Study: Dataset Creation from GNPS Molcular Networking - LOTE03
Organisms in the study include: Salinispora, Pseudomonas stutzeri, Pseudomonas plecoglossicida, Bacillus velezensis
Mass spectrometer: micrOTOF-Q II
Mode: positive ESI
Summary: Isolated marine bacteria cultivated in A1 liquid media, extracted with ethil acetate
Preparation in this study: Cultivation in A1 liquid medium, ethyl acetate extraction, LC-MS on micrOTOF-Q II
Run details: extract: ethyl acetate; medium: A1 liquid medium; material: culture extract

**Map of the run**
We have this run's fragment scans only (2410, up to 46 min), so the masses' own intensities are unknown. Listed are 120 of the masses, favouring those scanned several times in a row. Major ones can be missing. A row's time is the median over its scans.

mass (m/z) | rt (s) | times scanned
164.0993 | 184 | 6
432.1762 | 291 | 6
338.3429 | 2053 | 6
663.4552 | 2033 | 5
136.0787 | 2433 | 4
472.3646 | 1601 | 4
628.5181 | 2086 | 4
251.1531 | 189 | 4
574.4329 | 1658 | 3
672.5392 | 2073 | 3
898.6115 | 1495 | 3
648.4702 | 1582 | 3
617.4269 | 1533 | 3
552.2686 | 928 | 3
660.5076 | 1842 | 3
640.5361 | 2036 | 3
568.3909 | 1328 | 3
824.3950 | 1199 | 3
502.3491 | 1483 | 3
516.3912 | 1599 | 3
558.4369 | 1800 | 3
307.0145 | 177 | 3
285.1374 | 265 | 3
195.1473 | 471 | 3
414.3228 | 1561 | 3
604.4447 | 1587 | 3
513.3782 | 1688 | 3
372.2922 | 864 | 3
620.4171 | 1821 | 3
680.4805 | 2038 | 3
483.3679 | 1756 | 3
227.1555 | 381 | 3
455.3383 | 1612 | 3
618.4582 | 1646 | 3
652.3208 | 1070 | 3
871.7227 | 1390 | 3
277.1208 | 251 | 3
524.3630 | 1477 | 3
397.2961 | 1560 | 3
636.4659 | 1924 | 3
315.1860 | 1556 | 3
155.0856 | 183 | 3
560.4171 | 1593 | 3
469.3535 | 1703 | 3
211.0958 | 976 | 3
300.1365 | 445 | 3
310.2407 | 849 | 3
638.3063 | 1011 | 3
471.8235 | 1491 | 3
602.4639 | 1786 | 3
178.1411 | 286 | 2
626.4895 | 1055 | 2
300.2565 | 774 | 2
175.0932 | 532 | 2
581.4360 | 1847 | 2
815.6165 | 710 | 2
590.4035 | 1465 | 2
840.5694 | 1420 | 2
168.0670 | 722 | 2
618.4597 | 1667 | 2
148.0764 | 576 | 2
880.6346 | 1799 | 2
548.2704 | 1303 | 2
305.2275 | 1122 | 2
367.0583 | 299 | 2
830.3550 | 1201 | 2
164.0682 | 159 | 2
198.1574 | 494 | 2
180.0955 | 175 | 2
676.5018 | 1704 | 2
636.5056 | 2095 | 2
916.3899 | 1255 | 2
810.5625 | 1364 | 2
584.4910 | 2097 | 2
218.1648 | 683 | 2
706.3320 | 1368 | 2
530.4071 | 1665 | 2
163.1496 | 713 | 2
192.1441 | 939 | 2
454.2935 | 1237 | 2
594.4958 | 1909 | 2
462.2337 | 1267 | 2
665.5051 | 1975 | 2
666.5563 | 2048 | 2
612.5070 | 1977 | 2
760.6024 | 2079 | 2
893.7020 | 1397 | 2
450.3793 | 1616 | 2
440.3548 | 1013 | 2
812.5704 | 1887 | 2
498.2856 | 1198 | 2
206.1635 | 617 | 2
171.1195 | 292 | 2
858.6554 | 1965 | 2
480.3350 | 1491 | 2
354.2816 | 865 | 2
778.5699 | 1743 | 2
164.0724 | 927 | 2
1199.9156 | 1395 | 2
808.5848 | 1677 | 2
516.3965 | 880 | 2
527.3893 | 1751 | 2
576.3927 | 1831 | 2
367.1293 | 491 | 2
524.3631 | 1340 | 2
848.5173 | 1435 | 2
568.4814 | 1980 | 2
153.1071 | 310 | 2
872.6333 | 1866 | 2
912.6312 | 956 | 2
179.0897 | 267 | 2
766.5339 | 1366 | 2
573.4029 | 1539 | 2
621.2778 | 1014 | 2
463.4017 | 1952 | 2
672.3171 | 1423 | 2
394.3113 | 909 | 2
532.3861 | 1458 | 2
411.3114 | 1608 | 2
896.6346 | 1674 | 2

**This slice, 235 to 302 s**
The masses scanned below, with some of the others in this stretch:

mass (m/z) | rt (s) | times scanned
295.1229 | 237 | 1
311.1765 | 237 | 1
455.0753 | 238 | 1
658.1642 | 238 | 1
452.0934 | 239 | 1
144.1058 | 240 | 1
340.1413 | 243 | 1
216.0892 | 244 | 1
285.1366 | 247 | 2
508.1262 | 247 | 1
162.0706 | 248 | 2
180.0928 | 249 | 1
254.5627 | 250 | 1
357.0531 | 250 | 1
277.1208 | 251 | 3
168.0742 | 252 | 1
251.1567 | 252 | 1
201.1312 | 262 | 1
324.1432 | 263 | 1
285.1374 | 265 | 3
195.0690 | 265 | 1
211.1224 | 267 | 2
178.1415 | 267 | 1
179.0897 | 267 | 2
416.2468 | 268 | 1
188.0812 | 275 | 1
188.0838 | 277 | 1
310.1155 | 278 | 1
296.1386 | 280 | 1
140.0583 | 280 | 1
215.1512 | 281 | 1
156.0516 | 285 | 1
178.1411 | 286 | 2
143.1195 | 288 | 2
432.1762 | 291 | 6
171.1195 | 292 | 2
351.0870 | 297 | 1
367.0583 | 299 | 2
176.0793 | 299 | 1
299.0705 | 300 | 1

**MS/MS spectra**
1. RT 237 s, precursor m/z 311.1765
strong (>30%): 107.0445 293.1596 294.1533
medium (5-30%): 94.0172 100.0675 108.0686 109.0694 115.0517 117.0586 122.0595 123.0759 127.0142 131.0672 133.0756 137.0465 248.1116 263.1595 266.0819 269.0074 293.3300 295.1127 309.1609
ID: Likely formula C19H22N2O2 ([M+H]+, ion C19H23N2O2+). Much of the strong signal is not assigned to this ion.

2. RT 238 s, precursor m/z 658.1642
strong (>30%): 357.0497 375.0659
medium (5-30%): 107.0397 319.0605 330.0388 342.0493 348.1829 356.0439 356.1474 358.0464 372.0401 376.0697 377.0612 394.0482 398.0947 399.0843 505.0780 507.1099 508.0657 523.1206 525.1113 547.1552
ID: Best ion formula, uncertain: C27H32NO18+. (p = 0.58).
Peak assignments: 525.1113 C19H25O17+; 507.1099 C23H23O13+; 505.0780 C19H21O16+; 399.0843 C24H15O6+; 398.0947 C13H20NO13+; 394.0482 C9H16NO16+; 372.0401 C10H14NO14+; 348.1829 C19H26NO5+; 319.0605 C19H11O5+

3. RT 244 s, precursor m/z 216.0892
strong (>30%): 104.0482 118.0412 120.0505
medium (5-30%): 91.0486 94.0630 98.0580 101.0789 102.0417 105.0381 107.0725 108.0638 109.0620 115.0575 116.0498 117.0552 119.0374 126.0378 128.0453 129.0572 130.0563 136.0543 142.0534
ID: By mass alone: 108.0638 C3H10NO3+.

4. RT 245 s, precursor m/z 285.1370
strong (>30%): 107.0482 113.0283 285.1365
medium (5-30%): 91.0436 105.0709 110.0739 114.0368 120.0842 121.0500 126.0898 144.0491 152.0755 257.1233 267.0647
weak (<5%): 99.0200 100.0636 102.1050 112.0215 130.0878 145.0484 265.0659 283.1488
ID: Best ion formula, uncertain: C15H17N4O2+. A better scan would help confirm this. (p = 0.72).
Peak assignments: 285.1365 C15H17N4O2+ precursor; 130.0878 C6H12NO2+; 121.0500 C5H5N4+; 107.0482 C7H7O+; 105.0709 C8H9+; 99.0200 C3H3N2O2+
Ranked candidates: Phe-his, NC(Cc1ccccc1)C(=O)NC(Cc1cnc[nH]1)C(=O)O as [M+H-H2O]+ (0.21); CYCLO(-HIS-PHE), O=C1NC(Cc2cnc[nH]2)C(=O)NC1Cc1ccccc1 as [M+H]+ (0.20); other (0.59)

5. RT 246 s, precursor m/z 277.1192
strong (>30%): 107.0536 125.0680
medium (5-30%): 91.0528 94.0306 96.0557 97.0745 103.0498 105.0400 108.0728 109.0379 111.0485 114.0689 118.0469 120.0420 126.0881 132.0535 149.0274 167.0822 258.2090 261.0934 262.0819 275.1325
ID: Best ion formula, uncertain: C14H17N2O4+. A better scan would help confirm this.

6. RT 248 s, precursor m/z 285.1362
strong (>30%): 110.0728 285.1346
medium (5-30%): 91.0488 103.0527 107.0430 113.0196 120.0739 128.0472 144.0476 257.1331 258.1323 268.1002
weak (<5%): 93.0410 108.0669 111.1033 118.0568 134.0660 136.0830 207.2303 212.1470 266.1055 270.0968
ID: Best ion formula, uncertain: C15H17N4O2+. A better scan would help confirm this.

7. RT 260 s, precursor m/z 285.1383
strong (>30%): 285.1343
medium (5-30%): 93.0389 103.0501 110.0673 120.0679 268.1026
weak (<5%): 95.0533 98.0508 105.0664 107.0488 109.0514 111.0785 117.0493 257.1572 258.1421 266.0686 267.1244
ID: Best ion formula, uncertain: C15H17N4O2+. A better scan would help confirm this.

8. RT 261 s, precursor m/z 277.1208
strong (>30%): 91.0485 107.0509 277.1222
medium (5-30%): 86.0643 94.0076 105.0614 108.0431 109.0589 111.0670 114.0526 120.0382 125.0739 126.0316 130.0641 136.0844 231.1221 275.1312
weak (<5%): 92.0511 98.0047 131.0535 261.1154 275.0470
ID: [M+H]+ of C14H16N2O4; a weak lead is cyclo(3-Hydroxy-Pro-Tyr), O=C1NC(Cc2ccc(O)cc2)C(=O)N2CC(O)CC12 or something close to it. (p = 0.51). Class: Carboxylic acids and derivatives. A better scan would help confirm this.
Peak assignments: 130.0641 C9H8N+; 108.0431 C6H6NO+; 107.0509 C7H7O+; 91.0485 C2H7N2O2+
Ranked candidates for C14H16N2O4 [M+H]+: cyclo(3-Hydroxy-Pro-Tyr), O=C1NC(Cc2ccc(O)cc2)C(=O)N2CC(O)CC12 (0.39); other (0.61)

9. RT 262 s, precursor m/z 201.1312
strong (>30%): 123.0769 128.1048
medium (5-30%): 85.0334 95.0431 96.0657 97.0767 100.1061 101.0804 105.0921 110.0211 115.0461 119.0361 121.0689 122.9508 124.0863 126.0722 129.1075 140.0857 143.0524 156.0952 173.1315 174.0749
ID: By mass alone: 101.0804 C3H9N4+.

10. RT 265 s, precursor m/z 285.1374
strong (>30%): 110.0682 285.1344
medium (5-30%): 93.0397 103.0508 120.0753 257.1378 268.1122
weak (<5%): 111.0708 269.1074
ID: Best ion formula, uncertain: C15H17N4O2+.

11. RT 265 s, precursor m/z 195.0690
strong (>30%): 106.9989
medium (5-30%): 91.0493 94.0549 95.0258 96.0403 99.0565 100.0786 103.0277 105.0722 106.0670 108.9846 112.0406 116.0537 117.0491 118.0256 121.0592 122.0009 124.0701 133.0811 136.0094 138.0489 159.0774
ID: No confident match or formula.

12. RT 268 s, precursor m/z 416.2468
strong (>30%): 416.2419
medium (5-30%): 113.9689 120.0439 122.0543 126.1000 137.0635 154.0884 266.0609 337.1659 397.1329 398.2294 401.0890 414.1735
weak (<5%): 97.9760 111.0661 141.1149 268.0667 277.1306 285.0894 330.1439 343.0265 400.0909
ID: No annotation.

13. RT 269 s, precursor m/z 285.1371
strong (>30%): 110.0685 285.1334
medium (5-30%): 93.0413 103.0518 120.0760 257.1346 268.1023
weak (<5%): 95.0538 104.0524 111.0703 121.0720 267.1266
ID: Best ion formula, uncertain: C15H17N4O2+.

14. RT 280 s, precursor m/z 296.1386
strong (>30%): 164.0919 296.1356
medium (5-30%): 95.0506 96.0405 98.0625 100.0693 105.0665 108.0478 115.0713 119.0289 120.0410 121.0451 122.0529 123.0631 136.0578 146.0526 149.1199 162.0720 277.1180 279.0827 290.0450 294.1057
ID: Likely formula C12H17N5O4 ([M+H]+, ion C12H18N5O4+). A better scan would help confirm this. (p = 0.81).
Peak assignments: 296.1356 C12H18N5O4+ precursor; 105.0665 C3H9N2O2+; 95.0506 C6H7O+

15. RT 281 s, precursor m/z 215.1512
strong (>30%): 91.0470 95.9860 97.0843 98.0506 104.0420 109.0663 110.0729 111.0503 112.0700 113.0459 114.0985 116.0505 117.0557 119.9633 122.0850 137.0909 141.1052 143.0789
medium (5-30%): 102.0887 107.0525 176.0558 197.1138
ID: No annotation.

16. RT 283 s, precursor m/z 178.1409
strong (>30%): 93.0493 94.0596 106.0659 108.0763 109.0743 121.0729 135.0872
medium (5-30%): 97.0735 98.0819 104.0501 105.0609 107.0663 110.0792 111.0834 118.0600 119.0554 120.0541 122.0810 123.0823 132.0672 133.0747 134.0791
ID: Not annotated.

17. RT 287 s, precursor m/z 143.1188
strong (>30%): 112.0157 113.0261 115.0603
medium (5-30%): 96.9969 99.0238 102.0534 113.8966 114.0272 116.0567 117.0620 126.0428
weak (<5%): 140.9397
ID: Best ion formula, uncertain: C7H15N2O+. A better scan would help confirm this. Much of the strong signal is not assigned to this ion.

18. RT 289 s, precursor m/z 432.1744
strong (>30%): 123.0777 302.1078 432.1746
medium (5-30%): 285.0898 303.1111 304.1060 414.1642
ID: Formula candidates: C22H24F2N3O4+ 0.27; C21H26N3O7+ 0.10. Precursor loses H2O to 414.1642.

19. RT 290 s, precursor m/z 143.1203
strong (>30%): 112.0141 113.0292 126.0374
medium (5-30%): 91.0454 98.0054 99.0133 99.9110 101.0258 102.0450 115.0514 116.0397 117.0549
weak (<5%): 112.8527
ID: Best ion formula, uncertain: C7H15N2O+. A better scan would help confirm this. Much of the strong signal is not assigned to this ion.

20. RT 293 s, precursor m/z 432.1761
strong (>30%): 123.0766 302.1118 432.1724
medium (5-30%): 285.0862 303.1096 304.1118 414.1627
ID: Formula candidates: C19H27N3NaO7+ 0.39; C21H26N3O7+ 0.30. Precursor loses H2O to 414.1627.

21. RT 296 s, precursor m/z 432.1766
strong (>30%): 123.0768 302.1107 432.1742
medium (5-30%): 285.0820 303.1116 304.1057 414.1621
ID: Formula candidates: C21H26N3O7+ 0.34; C19H27N3NaO7+ 0.18. Precursor loses H2O to 414.1621.

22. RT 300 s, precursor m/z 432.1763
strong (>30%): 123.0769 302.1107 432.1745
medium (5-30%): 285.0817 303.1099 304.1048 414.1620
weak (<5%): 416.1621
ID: Formula candidates: C17H32NNaO8P+ 0.35; C21H26N3O7+ 0.14. Precursor loses H2O to 414.1620.

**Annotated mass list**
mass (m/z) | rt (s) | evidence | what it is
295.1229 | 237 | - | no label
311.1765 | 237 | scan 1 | probably C19H22N2O2 [M+H]+ (the spectrum may be mixed)
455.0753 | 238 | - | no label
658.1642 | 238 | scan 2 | tentatively C27H32NO18+
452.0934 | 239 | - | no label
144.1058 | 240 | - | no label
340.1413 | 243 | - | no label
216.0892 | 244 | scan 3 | no label
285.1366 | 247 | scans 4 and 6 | tentatively C15H17N4O2+
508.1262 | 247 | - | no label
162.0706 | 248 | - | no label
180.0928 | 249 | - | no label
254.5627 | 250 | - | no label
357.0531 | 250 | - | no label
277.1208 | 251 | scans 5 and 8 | tentatively cyclo(3-Hydroxy-Pro-Tyr) or an isomer, C14H16N2O4 [M+H]+
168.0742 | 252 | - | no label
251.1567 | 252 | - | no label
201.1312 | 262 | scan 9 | no label
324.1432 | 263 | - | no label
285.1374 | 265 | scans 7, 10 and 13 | tentatively C15H17N4O2+
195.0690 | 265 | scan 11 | no label
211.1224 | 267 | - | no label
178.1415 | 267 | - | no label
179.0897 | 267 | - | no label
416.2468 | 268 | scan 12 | no label
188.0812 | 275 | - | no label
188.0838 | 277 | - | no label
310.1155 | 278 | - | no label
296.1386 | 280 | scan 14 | probably C12H17N5O4 [M+H]+
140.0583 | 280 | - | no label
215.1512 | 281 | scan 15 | no label
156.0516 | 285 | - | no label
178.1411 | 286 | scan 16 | no label
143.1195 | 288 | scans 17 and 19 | tentatively C7H15N2O+ (the spectrum may be mixed)
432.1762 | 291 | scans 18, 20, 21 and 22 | no label
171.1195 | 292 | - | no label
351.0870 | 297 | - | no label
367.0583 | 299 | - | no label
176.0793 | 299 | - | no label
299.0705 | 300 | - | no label